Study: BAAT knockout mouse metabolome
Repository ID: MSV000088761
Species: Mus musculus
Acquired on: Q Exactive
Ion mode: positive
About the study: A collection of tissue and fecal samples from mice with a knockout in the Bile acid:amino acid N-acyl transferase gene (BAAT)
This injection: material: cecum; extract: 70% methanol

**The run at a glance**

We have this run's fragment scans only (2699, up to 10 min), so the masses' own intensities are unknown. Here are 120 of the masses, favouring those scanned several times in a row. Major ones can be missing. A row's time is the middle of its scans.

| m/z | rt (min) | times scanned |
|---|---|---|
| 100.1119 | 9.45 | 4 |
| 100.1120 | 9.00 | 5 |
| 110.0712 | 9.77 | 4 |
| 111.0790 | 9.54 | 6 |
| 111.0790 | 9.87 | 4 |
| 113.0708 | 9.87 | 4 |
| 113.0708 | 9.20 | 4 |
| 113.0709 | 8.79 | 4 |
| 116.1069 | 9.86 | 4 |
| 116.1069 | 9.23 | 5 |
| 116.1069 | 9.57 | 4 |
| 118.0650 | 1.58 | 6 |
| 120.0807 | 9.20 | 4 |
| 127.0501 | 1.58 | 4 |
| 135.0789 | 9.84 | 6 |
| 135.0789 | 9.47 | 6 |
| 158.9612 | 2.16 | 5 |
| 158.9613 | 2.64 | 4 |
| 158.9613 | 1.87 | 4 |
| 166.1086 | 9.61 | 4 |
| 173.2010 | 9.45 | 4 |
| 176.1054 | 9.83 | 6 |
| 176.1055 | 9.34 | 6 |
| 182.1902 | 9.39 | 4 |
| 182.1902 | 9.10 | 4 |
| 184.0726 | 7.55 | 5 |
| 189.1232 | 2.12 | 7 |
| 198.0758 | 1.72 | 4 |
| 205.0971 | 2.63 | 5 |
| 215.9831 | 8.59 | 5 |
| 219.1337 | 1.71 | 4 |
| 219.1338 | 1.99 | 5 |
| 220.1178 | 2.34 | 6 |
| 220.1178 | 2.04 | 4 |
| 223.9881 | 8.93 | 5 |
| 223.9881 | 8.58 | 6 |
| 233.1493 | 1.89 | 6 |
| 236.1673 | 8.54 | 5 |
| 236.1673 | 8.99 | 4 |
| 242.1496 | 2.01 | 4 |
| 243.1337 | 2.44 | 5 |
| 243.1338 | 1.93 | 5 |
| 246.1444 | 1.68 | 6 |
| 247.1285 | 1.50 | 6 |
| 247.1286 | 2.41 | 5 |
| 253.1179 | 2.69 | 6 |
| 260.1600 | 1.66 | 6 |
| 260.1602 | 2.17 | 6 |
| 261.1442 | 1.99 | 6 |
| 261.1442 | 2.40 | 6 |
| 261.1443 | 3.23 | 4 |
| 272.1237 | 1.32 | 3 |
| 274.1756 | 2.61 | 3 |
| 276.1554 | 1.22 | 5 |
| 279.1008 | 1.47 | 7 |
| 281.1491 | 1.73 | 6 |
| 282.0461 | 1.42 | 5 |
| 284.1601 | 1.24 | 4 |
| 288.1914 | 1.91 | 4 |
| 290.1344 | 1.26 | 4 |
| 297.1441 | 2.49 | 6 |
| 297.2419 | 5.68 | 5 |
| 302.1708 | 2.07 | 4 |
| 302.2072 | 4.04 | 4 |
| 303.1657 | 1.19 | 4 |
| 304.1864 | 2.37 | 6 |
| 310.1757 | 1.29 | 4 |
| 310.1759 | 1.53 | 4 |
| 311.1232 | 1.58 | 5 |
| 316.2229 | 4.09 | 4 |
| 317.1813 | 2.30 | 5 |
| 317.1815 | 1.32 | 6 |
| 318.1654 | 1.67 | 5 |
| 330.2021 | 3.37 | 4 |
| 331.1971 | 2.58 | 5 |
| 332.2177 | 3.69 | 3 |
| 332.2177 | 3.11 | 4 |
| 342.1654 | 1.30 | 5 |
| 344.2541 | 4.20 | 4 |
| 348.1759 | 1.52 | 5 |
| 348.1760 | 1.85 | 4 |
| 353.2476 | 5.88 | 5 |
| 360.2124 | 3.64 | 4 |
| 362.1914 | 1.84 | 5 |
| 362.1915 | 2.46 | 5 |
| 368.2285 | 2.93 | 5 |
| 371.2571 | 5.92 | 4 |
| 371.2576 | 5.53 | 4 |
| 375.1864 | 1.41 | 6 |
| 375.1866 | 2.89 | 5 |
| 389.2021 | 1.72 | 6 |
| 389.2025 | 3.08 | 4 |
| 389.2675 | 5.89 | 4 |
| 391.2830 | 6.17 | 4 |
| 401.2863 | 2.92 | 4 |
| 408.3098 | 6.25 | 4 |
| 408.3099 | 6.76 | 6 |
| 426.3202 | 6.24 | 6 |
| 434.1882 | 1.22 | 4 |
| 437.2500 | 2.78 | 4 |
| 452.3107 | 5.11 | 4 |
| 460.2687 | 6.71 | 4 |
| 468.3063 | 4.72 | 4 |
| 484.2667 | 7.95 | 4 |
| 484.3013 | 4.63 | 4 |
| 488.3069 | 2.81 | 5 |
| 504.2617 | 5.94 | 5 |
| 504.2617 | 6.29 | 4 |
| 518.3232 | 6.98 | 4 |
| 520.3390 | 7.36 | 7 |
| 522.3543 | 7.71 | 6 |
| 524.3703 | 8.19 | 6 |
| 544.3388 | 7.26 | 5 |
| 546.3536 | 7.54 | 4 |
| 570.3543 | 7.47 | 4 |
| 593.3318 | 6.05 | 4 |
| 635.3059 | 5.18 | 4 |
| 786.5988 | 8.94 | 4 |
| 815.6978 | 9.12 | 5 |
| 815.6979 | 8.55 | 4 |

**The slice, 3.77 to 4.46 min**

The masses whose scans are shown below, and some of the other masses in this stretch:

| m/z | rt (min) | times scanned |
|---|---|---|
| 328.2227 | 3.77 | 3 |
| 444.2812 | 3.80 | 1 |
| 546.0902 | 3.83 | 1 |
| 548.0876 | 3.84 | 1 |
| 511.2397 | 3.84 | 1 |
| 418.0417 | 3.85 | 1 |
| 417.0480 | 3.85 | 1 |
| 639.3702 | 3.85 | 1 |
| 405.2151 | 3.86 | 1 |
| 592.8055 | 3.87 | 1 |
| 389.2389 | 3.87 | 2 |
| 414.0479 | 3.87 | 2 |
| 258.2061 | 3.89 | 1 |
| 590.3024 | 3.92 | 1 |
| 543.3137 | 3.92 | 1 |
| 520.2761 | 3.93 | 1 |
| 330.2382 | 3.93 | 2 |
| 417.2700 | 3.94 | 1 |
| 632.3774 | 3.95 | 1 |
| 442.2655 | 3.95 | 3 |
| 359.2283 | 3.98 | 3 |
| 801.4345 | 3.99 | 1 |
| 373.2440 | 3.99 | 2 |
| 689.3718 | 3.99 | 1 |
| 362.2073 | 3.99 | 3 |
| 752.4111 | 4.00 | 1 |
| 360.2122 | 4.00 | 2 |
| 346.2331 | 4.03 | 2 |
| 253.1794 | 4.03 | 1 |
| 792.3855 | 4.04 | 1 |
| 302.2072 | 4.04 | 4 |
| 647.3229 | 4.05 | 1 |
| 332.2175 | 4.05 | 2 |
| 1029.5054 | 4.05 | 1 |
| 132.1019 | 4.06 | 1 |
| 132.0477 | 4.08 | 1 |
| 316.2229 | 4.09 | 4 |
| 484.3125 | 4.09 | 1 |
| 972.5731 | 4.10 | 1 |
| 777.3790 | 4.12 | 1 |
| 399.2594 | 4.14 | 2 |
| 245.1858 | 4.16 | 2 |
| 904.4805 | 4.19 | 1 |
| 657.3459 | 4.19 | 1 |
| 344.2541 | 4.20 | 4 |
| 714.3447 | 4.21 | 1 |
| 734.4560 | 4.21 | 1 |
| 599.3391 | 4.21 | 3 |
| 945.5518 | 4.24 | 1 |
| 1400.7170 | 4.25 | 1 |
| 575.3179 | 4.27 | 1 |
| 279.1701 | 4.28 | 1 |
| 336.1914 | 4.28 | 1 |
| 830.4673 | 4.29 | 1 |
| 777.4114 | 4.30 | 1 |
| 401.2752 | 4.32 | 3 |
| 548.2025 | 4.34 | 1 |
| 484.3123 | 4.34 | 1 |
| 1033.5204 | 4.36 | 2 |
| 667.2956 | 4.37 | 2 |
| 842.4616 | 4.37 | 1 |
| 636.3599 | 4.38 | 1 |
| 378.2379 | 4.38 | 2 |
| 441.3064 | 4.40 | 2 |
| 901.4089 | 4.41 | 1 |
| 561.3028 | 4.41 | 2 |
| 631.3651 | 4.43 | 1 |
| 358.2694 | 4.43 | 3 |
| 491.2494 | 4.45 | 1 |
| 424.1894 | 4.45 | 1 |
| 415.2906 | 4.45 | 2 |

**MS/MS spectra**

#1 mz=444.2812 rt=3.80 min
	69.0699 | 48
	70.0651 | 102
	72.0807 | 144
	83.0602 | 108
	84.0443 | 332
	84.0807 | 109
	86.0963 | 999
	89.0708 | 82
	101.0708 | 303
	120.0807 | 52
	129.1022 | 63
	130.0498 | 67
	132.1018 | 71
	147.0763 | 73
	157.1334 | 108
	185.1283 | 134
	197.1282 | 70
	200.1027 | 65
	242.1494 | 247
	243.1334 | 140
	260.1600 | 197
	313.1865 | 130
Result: Ion C20H38N5O6+, likely [M+H]+ of C20H37N5O6; structure open.
Assigned peaks: 69.0699 C5H9+; 70.0651 C4H8N+; 72.0807 C4H10N+; 83.0602 C4H7N2+; 84.0443 C4H6NO+; 84.0807 C5H10N+; 86.0963 C5H12N+; 89.0708 C3H9N2O+; 101.0708 C4H9N2O+; 120.0807 C8H10N+; 129.1022 C6H13N2O+; 130.0498 C5H8NO3+; 132.1018 C6H14NO2+; 147.0763 C5H11N2O3+; 157.1334 C8H17N2O+; 185.1283 C9H17N2O2+; 197.1282 C10H17N2O2+; 200.1027 C8H14N3O3+; 242.1494 C11H20N3O3+; 243.1334 C11H19N2O4+; 260.1600 C11H22N3O4+; 313.1865 C14H25N4O4+

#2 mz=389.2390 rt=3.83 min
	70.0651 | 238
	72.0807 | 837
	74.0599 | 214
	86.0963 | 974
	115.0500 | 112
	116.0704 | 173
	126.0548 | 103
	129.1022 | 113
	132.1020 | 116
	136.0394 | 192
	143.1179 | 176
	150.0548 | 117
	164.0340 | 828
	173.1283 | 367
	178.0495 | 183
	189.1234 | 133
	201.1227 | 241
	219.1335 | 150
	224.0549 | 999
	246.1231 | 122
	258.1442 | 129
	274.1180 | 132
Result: Tentative composition C17H33N4O6+.
Assigned peaks: 70.0651 C4H8N+; 72.0807 C4H10N+; 74.0599 C3H8NO+; 86.0963 C5H12N+; 115.0500 C4H7N2O2+; 116.0704 C5H10NO2+; 126.0548 C6H8NO2+; 129.1022 C6H13N2O+; 132.1020 C6H14NO2+; 136.0394 C7H6NO2+; 143.1179 C7H15N2O+; 150.0548 C8H8NO2+; 164.0340 C8H6NO3+; 173.1283 C8H17N2O2+; 178.0495 C9H8NO3+; 189.1234 C8H17N2O3+; 201.1227 C9H17N2O3+; 219.1335 C9H19N2O4+; 258.1442 C11H20N3O4+

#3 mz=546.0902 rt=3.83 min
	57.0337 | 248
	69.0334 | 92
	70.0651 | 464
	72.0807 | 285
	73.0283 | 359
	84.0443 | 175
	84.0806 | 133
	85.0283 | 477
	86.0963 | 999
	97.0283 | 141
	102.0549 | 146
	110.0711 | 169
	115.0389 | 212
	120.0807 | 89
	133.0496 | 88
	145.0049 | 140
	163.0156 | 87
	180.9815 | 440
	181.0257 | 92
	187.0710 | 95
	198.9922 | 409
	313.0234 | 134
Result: Tentative composition C17H31Cl3NO12+. Class: Organooxygen compounds.
Assigned peaks: 57.0337 C3H5O+; 69.0334 C4H5O+; 73.0283 C3H5O2+; 85.0283 C4H5O2+; 97.0283 C5H5O2+; 115.0389 C5H7O3+; 133.0496 C5H9O4+; 145.0049 C6H6ClO2+; 163.0156 C6H8ClO3+; 180.9815 C6H7Cl2O2+; 181.0257 C6H10ClO4+; 198.9922 C6H9Cl2O3+

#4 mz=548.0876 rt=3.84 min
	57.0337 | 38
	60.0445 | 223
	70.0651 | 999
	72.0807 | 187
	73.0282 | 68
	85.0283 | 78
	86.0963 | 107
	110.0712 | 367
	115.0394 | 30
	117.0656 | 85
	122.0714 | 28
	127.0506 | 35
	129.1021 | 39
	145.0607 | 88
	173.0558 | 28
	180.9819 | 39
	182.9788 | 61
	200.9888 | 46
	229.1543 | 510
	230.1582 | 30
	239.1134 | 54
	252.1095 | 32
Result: Small ions: 145.0607 C5H9N2O3+, 117.0656 C4H9N2O2+, 110.0712 C5H8N3+, 86.0963 C5H12N+, 85.0283 C4H5O2+, 73.0282 C3H5O2+, 72.0807 C4H10N+, 70.0651 C4H8N+, 60.0445 C2H6NO+. Commonly read as 110.0712 (histidine immonium), 70.0651 (proline immonium), though other structures fit. Formula: undetermined. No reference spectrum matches.

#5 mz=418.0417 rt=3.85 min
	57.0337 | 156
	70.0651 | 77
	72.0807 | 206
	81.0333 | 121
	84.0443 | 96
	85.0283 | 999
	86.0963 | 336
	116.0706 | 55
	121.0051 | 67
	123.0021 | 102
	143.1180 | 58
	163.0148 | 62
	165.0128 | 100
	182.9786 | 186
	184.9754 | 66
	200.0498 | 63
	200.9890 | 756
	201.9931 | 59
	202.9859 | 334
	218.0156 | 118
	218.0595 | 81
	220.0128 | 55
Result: Small ions: 143.1180 C7H15N2O+, 116.0706 C5H10NO2+, 86.0963 C5H12N+, 85.0283 C4H5O2+, 84.0443 C4H6NO+, 81.0333 C5H5O+, 72.0807 C4H10N+, 70.0651 C4H8N+, 57.0337 C3H5O+. Commonly read as 86.0963 (leucine or isoleucine immonium), though other structures fit. Formula: undetermined. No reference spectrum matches.

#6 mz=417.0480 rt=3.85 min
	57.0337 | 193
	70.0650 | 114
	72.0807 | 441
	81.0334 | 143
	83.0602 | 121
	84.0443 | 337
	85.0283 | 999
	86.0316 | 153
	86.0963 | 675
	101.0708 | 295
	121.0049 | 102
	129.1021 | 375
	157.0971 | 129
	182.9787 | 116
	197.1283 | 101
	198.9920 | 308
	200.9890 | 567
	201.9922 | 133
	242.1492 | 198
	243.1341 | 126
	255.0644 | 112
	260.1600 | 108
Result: Small ions: 157.0971 C7H13N2O2+, 129.1021 C6H13N2O+, 101.0708 C4H9N2O+, 86.0963 C5H12N+, 85.0283 C4H5O2+, 84.0443 C4H6NO+, 83.0602 C4H7N2+, 81.0334 C5H5O+, 72.0807 C4H10N+, 70.0650 C4H8N+, 57.0337 C3H5O+. Commonly read as 86.0963 (leucine or isoleucine immonium), 84.0443 (glutamate or glutamine fragment), though other structures fit. Formula: undetermined. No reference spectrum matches.

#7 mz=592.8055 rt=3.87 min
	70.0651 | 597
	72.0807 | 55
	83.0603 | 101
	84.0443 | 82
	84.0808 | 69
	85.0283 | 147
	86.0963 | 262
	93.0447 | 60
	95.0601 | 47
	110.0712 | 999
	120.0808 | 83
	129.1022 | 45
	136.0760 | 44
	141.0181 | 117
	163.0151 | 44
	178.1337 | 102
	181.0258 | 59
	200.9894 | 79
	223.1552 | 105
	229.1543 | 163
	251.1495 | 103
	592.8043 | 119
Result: Small ions: 141.0181 C6H5O4+, 120.0808 C8H10N+, 110.0712 C5H8N3+, 93.0447 C5H5N2+, 86.0963 C5H12N+, 85.0283 C4H5O2+, 84.0808 C5H10N+, 84.0443 C4H6NO+, 83.0603 C4H7N2+, 72.0807 C4H10N+, 70.0651 C4H8N+. Commonly read as 110.0712 (histidine immonium), 86.0963 (leucine or isoleucine immonium), 70.0651 (proline immonium), though other structures fit. Formula: undetermined. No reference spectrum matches.

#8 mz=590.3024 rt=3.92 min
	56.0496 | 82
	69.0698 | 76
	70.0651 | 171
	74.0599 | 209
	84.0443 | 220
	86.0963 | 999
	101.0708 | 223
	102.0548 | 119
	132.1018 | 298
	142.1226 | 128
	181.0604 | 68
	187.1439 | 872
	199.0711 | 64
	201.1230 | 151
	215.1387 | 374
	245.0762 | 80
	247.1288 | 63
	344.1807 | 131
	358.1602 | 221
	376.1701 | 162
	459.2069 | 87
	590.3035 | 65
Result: Tentative composition C25H44N5O11+. This ion alone may not settle the call.
Assigned peaks: 56.0496 C3H6N+; 69.0698 C5H9+; 70.0651 C4H8N+; 74.0599 C3H8NO+; 84.0443 C4H6NO+; 86.0963 C5H12N+; 101.0708 C4H9N2O+; 102.0548 C4H8NO2+; 132.1018 C6H14NO2+; 142.1226 C8H16NO+; 181.0604 C8H9N2O3+; 187.1439 C9H19N2O2+; 199.0711 C8H11N2O4+; 201.1230 C9H17N2O3+; 215.1387 C10H19N2O3+; 245.0762 C9H13N2O6+; 247.1288 C10H19N2O5+; 344.1807 C15H26N3O6+; 358.1602 C15H24N3O7+; 376.1701 C15H26N3O8+; 459.2069 C19H31N4O9+; 590.3035 C25H44N5O11+ (precursor)

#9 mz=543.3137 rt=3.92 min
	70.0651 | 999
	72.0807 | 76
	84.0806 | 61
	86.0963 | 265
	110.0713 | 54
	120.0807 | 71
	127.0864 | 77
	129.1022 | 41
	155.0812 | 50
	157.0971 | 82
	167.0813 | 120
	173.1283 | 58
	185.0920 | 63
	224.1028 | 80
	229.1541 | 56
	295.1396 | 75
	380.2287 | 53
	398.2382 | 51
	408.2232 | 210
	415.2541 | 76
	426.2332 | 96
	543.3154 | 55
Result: Ion C24H43N6O8+, likely [M+H]+ of C24H42N6O8; structure open. A better scan would help confirm this.
Assigned peaks: 70.0651 C4H8N+; 72.0807 C4H10N+; 84.0806 C5H10N+; 86.0963 C5H12N+; 110.0713 C5H8N3+; 120.0807 C8H10N+; 127.0864 C6H11N2O+; 129.1022 C6H13N2O+; 155.0812 C7H11N2O2+; 157.0971 C7H13N2O2+; 167.0813 C8H11N2O2+; 173.1283 C8H17N2O2+; 185.0920 C8H13N2O3+; 224.1028 C10H14N3O3+; 229.1541 C11H21N2O3+; 295.1396 C13H19N4O4+; 398.2382 C18H32N5O5+; 408.2232 C19H30N5O5+; 415.2541 C19H35N4O6+; 426.2332 C19H32N5O6+; 543.3154 C24H43N6O8+ (precursor)

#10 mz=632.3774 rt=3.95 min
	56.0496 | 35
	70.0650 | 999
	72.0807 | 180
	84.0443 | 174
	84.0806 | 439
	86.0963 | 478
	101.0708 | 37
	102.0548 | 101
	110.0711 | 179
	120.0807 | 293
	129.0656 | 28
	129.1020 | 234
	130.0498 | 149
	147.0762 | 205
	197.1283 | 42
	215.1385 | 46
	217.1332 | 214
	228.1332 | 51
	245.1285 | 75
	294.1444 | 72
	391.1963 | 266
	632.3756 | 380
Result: Ion C31H50N7O7+, likely [M+H]+ of C31H49N7O7; structure open. A better scan would help confirm this.
Assigned peaks: 70.0650 C4H8N+; 72.0807 C4H10N+; 84.0443 C4H6NO+; 84.0806 C5H10N+; 86.0963 C5H12N+; 102.0548 C4H8NO2+; 110.0711 C5H8N3+; 120.0807 C8H10N+; 129.1020 C6H13N2O+; 130.0498 C5H8NO3+; 147.0762 C5H11N2O3+; 197.1283 C10H17N2O2+; 215.1385 C10H19N2O3+; 217.1332 C13H17N2O+; 228.1332 C10H18N3O3+; 245.1285 C14H17N2O2+; 294.1444 C14H20N3O4+; 391.1963 C19H27N4O5+; 632.3756 C31H50N7O7+ (precursor)

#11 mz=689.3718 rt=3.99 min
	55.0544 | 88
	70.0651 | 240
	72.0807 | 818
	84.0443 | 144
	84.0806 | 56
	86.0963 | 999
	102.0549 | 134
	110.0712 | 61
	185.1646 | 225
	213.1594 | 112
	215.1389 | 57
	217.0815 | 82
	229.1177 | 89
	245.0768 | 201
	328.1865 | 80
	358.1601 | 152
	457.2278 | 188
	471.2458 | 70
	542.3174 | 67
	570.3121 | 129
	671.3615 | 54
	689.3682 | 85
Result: Tentative composition C30H53N6O12+.
Assigned peaks: 55.0544 C4H7+; 70.0651 C4H8N+; 72.0807 C4H10N+; 84.0443 C4H6NO+; 84.0806 C5H10N+; 86.0963 C5H12N+; 102.0549 C4H8NO2+; 110.0712 C5H8N3+; 185.1646 C10H21N2O+; 213.1594 C11H21N2O2+; 215.1389 C10H19N2O3+; 217.0815 C8H13N2O5+; 229.1177 C10H17N2O4+; 245.0768 C9H13N2O6+; 328.1865 C15H26N3O5+; 358.1601 C15H24N3O7+; 570.3121 C26H44N5O9+; 671.3615 C30H51N6O11+; 689.3682 C30H53N6O12+ (precursor)

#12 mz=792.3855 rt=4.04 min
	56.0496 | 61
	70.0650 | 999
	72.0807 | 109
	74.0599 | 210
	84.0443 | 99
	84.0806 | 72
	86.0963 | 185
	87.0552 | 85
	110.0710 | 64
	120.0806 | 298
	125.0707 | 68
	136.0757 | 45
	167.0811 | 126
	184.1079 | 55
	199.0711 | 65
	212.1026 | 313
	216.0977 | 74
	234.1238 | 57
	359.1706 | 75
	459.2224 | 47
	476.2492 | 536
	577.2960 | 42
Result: Tentative composition C35H54N9O12+.
Assigned peaks: 56.0496 C3H6N+; 70.0650 C4H8N+; 72.0807 C4H10N+; 74.0599 C3H8NO+; 84.0443 C4H6NO+; 84.0806 C5H10N+; 86.0963 C5H12N+; 87.0552 C3H7N2O+; 110.0710 C5H8N3+; 120.0806 C8H10N+; 125.0707 C6H9N2O+; 136.0757 C8H10NO+; 167.0811 C8H11N2O2+; 184.1079 C8H14N3O2+; 199.0711 C8H11N2O4+; 212.1026 C9H14N3O3+; 216.0977 C8H14N3O4+; 234.1238 C12H16N3O2+

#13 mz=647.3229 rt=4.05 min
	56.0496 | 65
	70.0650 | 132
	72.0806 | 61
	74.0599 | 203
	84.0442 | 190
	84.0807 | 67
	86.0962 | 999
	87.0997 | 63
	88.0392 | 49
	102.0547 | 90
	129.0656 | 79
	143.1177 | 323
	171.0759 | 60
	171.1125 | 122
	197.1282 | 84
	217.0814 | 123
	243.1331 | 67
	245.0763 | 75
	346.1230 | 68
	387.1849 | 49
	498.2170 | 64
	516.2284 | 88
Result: Tentative composition C27H47N6O12+.
Assigned peaks: 56.0496 C3H6N+; 70.0650 C4H8N+; 72.0806 C4H10N+; 74.0599 C3H8NO+; 84.0442 C4H6NO+; 84.0807 C5H10N+; 86.0962 C5H12N+; 88.0392 C3H6NO2+; 102.0547 C4H8NO2+; 129.0656 C5H9N2O2+; 143.1177 C7H15N2O+; 171.0759 C7H11N2O3+; 171.1125 C8H15N2O2+; 197.1282 C10H17N2O2+; 217.0814 C8H13N2O5+; 243.1331 C11H19N2O4+; 245.0763 C9H13N2O6+; 387.1849 C15H31O11+; 498.2170 C21H32N5O9+; 516.2284 C21H34N5O10+

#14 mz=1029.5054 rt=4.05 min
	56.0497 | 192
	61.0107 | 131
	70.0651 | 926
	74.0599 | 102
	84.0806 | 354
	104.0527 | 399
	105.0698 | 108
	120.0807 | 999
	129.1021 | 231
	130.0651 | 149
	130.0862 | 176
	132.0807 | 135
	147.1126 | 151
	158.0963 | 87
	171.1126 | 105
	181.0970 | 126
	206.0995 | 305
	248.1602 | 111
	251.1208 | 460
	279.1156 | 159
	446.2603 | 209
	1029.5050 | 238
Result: Tentative composition C48H73N10O13S+.
Assigned peaks: 56.0497 C3H6N+; 61.0107 C2H5S+; 70.0651 C4H8N+; 74.0599 C3H8NO+; 84.0806 C5H10N+; 104.0527 C4H10NS+; 105.0698 C8H9+; 120.0807 C8H10N+; 129.1021 C6H13N2O+; 130.0651 C9H8N+; 130.0862 C6H12NO2+; 132.0807 C9H10N+; 147.1126 C6H15N2O2+; 158.0963 C11H12N+; 171.1126 C8H15N2O2+; 248.1602 C10H22N3O4+; 1029.5050 C48H73N10O13S+ (precursor)
Structure candidates for C48H72N10O13S [M+H]+, most likely first: CSCCC(N)C(=O)NC(Cc1ccccc1)C(=O)NC(C)C(=O)NC(CO)C(=O)NC(Cc1ccccc1)C(=O)N1CCCC1C(=O)NC(C(=O)NC(C(=O)NC(CCCCN)C(=O)O)C(C)O)C(C)O (in silico) (0.12); other (0.88)

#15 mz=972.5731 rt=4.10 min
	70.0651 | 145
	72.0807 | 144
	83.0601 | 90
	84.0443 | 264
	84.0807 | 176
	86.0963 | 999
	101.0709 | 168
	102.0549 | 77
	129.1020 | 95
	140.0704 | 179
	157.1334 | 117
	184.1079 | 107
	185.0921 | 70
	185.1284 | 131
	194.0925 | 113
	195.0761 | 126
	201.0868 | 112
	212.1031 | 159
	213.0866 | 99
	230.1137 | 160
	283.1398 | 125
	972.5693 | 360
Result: Small ions: 157.1334 C8H17N2O+, 140.0704 C7H10NO2+, 129.1020 C6H13N2O+, 102.0549 C4H8NO2+, 101.0709 C4H9N2O+, 86.0963 C5H12N+, 84.0807 C5H10N+, 84.0443 C4H6NO+, 83.0601 C4H7N2+, 72.0807 C4H10N+, 70.0651 C4H8N+. Commonly read as 86.0963 (leucine or isoleucine immonium), 84.0807 (lysine or pipecolate immonium), 84.0443 (glutamate or glutamine fragment), though other structures fit. Formula: undetermined. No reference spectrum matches.

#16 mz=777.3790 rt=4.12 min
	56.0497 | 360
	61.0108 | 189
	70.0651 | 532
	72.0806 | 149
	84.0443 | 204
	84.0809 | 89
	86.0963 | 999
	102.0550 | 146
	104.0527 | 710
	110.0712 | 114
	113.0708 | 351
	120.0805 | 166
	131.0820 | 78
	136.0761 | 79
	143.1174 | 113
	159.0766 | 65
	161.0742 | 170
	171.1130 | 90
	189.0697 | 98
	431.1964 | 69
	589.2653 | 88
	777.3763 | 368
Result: Small ions: 171.1130 C8H15N2O2+, 159.0766 C6H11N2O3+, 143.1174 C7H15N2O+, 136.0761 C8H10NO+, 131.0820 C5H11N2O2+, 120.0805 C8H10N+, 113.0708 C5H9N2O+, 110.0712 C5H8N3+, 102.0550 C4H8NO2+, 86.0963 C5H12N+, 84.0809 C5H10N+, 84.0443 C4H6NO+, 72.0806 C4H10N+, 70.0651 C4H8N+, 56.0497 C3H6N+. Commonly read as 120.0805 (phenylalanine immonium), 86.0963 (leucine or isoleucine immonium), 84.0443 (glutamate or glutamine fragment), though other structures fit. Formula: undetermined. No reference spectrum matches.

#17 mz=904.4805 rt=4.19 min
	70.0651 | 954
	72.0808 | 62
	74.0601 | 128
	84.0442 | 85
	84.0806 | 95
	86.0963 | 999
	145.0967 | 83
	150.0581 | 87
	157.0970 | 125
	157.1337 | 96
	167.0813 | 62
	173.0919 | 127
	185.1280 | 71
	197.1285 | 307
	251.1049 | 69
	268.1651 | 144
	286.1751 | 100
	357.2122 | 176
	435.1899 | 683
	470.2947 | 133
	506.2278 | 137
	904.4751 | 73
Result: Ion C39H70N9O13S+, likely [M+H]+ of C39H69N9O13S; structure open.
Assigned peaks: 70.0651 C4H8N+; 72.0808 C4H10N+; 74.0601 C3H8NO+; 84.0442 C4H6NO+; 84.0806 C5H10N+; 86.0963 C5H12N+; 145.0967 C6H13N2O2+; 150.0581 C5H12NO2S+; 157.0970 C7H13N2O2+; 157.1337 C8H17N2O+; 173.0919 C7H13N2O3+; 185.1280 C9H17N2O2+; 286.1751 C13H24N3O4+; 904.4751 C39H70N9O13S+ (precursor)

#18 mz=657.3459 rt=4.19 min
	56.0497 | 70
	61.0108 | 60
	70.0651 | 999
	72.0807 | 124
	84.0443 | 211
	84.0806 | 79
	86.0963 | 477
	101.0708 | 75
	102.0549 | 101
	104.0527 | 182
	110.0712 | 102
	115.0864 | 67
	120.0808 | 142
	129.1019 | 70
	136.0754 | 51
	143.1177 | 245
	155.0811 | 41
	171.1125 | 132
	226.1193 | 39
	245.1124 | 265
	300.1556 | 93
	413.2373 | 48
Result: Tentative composition C29H49N6O11+.
Assigned peaks: 56.0497 C3H6N+; 70.0651 C4H8N+; 72.0807 C4H10N+; 84.0443 C4H6NO+; 84.0806 C5H10N+; 86.0963 C5H12N+; 101.0708 C4H9N2O+; 102.0549 C4H8NO2+; 110.0712 C5H8N3+; 115.0864 C5H11N2O+; 120.0808 C8H10N+; 129.1019 C6H13N2O+; 136.0754 C8H10NO+; 143.1177 C7H15N2O+; 155.0811 C7H11N2O2+; 171.1125 C8H15N2O2+; 245.1124 C10H17N2O5+; 300.1556 C13H22N3O5+

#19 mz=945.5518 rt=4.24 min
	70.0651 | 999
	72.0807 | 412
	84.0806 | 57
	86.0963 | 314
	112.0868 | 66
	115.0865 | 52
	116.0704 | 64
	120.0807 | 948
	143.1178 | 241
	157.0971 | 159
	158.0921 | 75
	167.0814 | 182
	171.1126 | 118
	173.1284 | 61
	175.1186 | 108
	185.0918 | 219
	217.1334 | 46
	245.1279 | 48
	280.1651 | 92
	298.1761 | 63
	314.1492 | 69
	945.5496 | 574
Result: Tentative composition C44H73N12O11+.
Assigned peaks: 70.0651 C4H8N+; 72.0807 C4H10N+; 84.0806 C5H10N+; 86.0963 C5H12N+; 112.0868 C5H10N3+; 115.0865 C5H11N2O+; 116.0704 C5H10NO2+; 120.0807 C8H10N+; 143.1178 C7H15N2O+; 157.0971 C7H13N2O2+; 158.0921 C6H12N3O2+; 167.0814 C8H11N2O2+; 171.1126 C8H15N2O2+; 173.1284 C8H17N2O2+; 175.1186 C6H15N4O2+; 185.0918 C8H13N2O3+; 217.1334 C13H17N2O+; 245.1279 C14H17N2O2+; 280.1651 C14H22N3O3+; 314.1492 C17H20N3O3+; 945.5496 C44H73N12O11+ (precursor)

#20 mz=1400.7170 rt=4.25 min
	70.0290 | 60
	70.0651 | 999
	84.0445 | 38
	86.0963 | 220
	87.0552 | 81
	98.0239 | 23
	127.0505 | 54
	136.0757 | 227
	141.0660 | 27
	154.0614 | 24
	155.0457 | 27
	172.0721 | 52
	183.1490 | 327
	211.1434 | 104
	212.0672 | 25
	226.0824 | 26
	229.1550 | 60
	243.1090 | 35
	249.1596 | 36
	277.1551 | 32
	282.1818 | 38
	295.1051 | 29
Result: Small ions: 136.0757 C8H10NO+, 127.0505 C5H7N2O2+, 87.0552 C3H7N2O+, 86.0963 C5H12N+, 70.0651 C4H8N+, 70.0290 C3H4NO+. Commonly read as 136.0757 (tyrosine immonium), 86.0963 (leucine or isoleucine immonium), 70.0651 (proline immonium), though other structures fit. Formula: undetermined. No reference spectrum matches.

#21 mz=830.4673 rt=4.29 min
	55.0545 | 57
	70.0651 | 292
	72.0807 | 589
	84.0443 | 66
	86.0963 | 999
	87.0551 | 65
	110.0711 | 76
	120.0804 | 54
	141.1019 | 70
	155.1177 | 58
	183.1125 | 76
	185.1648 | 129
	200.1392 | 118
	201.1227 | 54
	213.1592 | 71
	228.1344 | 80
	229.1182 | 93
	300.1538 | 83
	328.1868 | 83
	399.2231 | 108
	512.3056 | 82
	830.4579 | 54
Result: Small ions: 155.1177 C8H15N2O+, 141.1019 C7H13N2O+, 120.0804 C8H10N+, 110.0711 C5H8N3+, 87.0551 C3H7N2O+, 86.0963 C5H12N+, 84.0443 C4H6NO+, 72.0807 C4H10N+, 70.0651 C4H8N+, 55.0545 C4H7+. Commonly read as 86.0963 (leucine or isoleucine immonium), 70.0651 (proline immonium), though other structures fit. Formula: undetermined. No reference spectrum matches.

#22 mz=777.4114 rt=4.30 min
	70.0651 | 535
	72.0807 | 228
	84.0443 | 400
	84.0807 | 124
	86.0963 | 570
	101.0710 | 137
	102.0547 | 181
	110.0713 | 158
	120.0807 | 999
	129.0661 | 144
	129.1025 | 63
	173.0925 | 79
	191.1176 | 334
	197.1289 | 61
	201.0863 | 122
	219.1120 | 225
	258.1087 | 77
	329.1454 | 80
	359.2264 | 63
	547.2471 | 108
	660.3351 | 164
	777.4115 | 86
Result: Ion C36H57N8O11+, likely [M+H]+ of C36H56N8O11; structure open.
Assigned peaks: 70.0651 C4H8N+; 72.0807 C4H10N+; 84.0443 C4H6NO+; 84.0807 C5H10N+; 86.0963 C5H12N+; 101.0710 C4H9N2O+; 102.0547 C4H8NO2+; 110.0713 C5H8N3+; 120.0807 C8H10N+; 129.0661 C5H9N2O2+; 129.1025 C6H13N2O+; 173.0925 C7H13N2O3+; 191.1176 C11H15N2O+; 197.1289 C10H17N2O2+; 201.0863 C8H13N2O4+; 219.1120 C12H15N2O2+; 547.2471 C20H35N8O10+; 777.4115 C36H57N8O11+ (precursor)

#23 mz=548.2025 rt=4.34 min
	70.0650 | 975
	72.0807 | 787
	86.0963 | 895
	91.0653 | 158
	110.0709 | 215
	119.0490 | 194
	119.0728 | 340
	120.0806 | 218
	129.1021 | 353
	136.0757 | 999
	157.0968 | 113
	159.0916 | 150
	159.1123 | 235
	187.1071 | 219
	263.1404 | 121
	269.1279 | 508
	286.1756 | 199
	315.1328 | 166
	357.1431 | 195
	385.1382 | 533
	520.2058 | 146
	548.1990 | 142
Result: Ion C29H30N3O8+, likely [M+H]+ of C29H29N3O8; structure open. A better scan would help confirm this.
Assigned peaks: 70.0650 C4H8N+; 72.0807 C4H10N+; 86.0963 C5H12N+; 110.0709 C5H8N3+; 119.0490 C8H7O+; 119.0728 C8H9N+•; 120.0806 C8H10N+; 129.1021 C6H13N2O+; 136.0757 C8H10NO+; 157.0968 C7H13N2O2+; 159.0916 C10H11N2+; 159.1123 C7H15N2O2+; 187.1071 C8H15N2O3+; 263.1404 C17H17N3+•; 269.1279 C16H17N2O2+; 315.1328 C17H19N2O4+; 357.1431 C19H21N2O5+; 385.1382 C20H21N2O6+; 520.2058 C28H30N3O7+; 548.1990 C29H30N3O8+ (precursor)
Structure candidates for C29H29N3O8 [M+H]+, most likely first: CC(=O)NC1Cc2cccc(c2)Oc2cc(ccc2O)CC(C(=O)O)NC(=O)C(Cc2ccc(O)cc2)NC1=O (0.21); CC(=O)NC1Cc2ccc(cc2)Oc2cc(ccc2O)CC(C(=O)O)N=C(O)C(Cc2ccc(O)cc2)N=C1O (0.15); other (0.64)

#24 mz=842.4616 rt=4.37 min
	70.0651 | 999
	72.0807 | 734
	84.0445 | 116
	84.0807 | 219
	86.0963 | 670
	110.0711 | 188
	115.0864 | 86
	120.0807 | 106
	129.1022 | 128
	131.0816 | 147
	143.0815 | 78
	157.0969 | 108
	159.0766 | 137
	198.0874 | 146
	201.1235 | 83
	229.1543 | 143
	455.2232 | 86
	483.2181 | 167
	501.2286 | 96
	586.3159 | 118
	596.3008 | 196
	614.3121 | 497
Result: Tentative composition C37H64N9O13+.
Assigned peaks: 70.0651 C4H8N+; 72.0807 C4H10N+; 84.0445 C4H6NO+; 84.0807 C5H10N+; 86.0963 C5H12N+; 110.0711 C5H8N3+; 115.0864 C5H11N2O+; 120.0807 C8H10N+; 129.1022 C6H13N2O+; 131.0816 C5H11N2O2+; 143.0815 C6H11N2O2+; 157.0969 C7H13N2O2+; 159.0766 C6H11N2O3+; 198.0874 C8H12N3O3+; 201.1235 C9H17N2O3+; 229.1543 C11H21N2O3+; 614.3121 C26H44N7O10+

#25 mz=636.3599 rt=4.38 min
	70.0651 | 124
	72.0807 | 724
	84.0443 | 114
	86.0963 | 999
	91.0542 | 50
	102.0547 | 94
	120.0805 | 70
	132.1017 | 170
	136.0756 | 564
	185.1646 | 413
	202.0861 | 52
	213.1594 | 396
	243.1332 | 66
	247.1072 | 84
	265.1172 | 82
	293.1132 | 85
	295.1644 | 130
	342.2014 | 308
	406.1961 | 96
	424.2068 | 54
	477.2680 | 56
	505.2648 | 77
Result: Ion C31H50N5O9+, likely [M+H]+ of C31H49N5O9; structure open.
Assigned peaks: 70.0651 C4H8N+; 72.0807 C4H10N+; 84.0443 C4H6NO+; 86.0963 C5H12N+; 91.0542 C7H7+; 102.0547 C4H8NO2+; 120.0805 C8H10N+; 132.1017 C6H14NO2+; 136.0756 C8H10NO+; 185.1646 C10H21N2O+; 202.0861 C12H12NO2+; 213.1594 C11H21N2O2+; 243.1332 C11H19N2O4+; 247.1072 C13H15N2O3+; 265.1172 C13H17N2O4+; 293.1132 C14H17N2O5+; 295.1644 C15H23N2O4+; 342.2014 C16H28N3O5+; 406.1961 C20H28N3O6+; 424.2068 C20H30N3O7+; 505.2648 C25H37N4O7+

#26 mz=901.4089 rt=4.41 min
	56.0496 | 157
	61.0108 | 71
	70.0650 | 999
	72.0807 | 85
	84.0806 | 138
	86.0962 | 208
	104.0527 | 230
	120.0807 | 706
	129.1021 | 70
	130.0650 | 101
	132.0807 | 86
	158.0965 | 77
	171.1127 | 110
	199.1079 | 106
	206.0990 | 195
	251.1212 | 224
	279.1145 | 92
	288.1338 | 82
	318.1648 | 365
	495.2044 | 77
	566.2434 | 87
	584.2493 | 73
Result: Small ions: 171.1127 C8H15N2O2+, 158.0965 C11H12N+, 132.0807 C9H10N+, 130.0650 C9H8N+, 129.1021 C6H13N2O+, 120.0807 C8H10N+, 86.0962 C5H12N+, 84.0806 C5H10N+, 72.0807 C4H10N+, 70.0650 C4H8N+, 56.0496 C3H6N+. Commonly read as 120.0807 (phenylalanine immonium), 86.0962 (leucine or isoleucine immonium), 70.0650 (proline immonium), though other structures fit. Formula: undetermined. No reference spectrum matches.

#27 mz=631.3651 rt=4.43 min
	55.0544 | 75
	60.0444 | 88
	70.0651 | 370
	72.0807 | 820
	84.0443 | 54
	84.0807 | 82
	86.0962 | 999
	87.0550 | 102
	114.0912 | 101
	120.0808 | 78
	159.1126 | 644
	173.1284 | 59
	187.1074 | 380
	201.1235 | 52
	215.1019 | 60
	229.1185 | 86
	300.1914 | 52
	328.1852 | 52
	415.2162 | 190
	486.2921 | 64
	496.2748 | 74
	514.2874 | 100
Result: Tentative composition C28H51N6O10+. This ion alone may not settle the call.
Assigned peaks: 55.0544 C4H7+; 60.0444 C2H6NO+; 70.0651 C4H8N+; 72.0807 C4H10N+; 84.0443 C4H6NO+; 84.0807 C5H10N+; 86.0962 C5H12N+; 87.0550 C3H7N2O+; 114.0912 C6H12NO+; 120.0808 C8H10N+; 159.1126 C7H15N2O2+; 173.1284 C8H17N2O2+; 187.1074 C8H15N2O3+; 201.1235 C9H17N2O3+; 215.1019 C9H15N2O4+; 300.1914 C14H26N3O4+; 486.2921 C22H40N5O7+; 496.2748 C23H38N5O7+; 514.2874 C23H40N5O8+

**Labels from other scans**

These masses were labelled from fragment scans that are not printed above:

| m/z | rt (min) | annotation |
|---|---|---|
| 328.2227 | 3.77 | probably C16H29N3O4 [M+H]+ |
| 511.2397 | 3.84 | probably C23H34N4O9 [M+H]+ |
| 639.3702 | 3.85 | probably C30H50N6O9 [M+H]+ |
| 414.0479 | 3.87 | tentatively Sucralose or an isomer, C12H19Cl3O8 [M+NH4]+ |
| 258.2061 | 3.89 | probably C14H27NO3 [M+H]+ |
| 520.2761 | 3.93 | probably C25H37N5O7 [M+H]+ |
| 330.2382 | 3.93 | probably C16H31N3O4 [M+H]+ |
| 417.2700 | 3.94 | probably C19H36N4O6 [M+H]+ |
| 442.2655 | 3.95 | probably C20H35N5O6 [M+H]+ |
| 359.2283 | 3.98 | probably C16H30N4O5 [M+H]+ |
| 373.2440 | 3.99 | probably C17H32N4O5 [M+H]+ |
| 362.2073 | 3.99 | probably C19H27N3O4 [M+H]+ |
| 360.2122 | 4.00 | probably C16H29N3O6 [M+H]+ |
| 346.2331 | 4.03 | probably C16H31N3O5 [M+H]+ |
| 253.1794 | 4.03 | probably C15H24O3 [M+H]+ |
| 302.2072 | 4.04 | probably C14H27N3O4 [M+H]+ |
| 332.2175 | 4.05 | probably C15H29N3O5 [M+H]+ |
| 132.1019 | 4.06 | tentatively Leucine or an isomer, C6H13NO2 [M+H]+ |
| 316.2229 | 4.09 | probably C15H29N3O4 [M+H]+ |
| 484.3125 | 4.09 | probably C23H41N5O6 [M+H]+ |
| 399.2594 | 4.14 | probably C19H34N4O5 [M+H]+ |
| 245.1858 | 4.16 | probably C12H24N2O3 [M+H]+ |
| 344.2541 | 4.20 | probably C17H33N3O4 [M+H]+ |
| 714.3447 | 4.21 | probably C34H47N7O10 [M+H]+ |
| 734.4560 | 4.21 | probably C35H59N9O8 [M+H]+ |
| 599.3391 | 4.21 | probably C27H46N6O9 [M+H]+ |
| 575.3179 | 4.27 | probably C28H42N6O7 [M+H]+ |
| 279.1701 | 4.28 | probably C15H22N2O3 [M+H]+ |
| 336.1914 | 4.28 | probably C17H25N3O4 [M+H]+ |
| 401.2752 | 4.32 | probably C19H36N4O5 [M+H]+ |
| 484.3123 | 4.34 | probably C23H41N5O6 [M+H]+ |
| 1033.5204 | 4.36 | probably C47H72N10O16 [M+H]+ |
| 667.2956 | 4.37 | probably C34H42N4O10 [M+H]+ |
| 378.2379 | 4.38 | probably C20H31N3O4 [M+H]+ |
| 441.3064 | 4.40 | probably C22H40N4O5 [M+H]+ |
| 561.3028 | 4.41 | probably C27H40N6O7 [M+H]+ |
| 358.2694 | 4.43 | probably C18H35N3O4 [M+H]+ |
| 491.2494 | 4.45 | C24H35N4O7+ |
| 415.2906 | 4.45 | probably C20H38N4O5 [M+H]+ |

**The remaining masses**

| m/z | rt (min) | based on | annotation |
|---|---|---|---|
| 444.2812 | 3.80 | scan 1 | probably C20H37N5O6 [M+H]+ |
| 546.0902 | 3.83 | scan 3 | tentatively C17H31Cl3NO12+ |
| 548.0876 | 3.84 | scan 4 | not assigned |
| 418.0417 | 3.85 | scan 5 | not assigned |
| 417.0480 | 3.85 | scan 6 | not assigned |
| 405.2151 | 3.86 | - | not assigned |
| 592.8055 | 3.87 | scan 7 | not assigned |
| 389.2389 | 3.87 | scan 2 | tentatively C17H33N4O6+ |
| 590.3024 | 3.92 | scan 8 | tentatively C25H44N5O11+ |
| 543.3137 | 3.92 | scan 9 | probably C24H42N6O8 [M+H]+ |
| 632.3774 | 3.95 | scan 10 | probably C31H49N7O7 [M+H]+ |
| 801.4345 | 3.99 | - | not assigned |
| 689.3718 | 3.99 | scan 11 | tentatively C30H53N6O12+ |
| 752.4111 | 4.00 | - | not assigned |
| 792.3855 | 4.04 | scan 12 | tentatively C35H54N9O12+ |
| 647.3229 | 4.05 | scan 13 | tentatively C27H47N6O12+ |
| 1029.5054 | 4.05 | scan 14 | tentatively C48H73N10O13S+ |
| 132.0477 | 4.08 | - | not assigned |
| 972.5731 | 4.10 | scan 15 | not assigned |
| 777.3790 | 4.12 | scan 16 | not assigned |
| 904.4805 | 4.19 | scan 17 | probably C39H69N9O13S [M+H]+ |
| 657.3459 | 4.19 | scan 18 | tentatively C29H49N6O11+ |
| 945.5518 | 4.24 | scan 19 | tentatively C44H73N12O11+ |
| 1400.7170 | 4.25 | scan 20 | not assigned |
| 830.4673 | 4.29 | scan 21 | not assigned |
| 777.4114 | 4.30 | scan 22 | probably C36H56N8O11 [M+H]+ |
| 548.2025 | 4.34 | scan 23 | probably C29H29N3O8 [M+H]+ |
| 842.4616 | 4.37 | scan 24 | tentatively C37H64N9O13+ |
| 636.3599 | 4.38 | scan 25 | probably C31H49N5O9 [M+H]+ |
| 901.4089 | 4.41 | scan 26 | not assigned |
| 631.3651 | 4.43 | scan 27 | tentatively C28H51N6O10+ |
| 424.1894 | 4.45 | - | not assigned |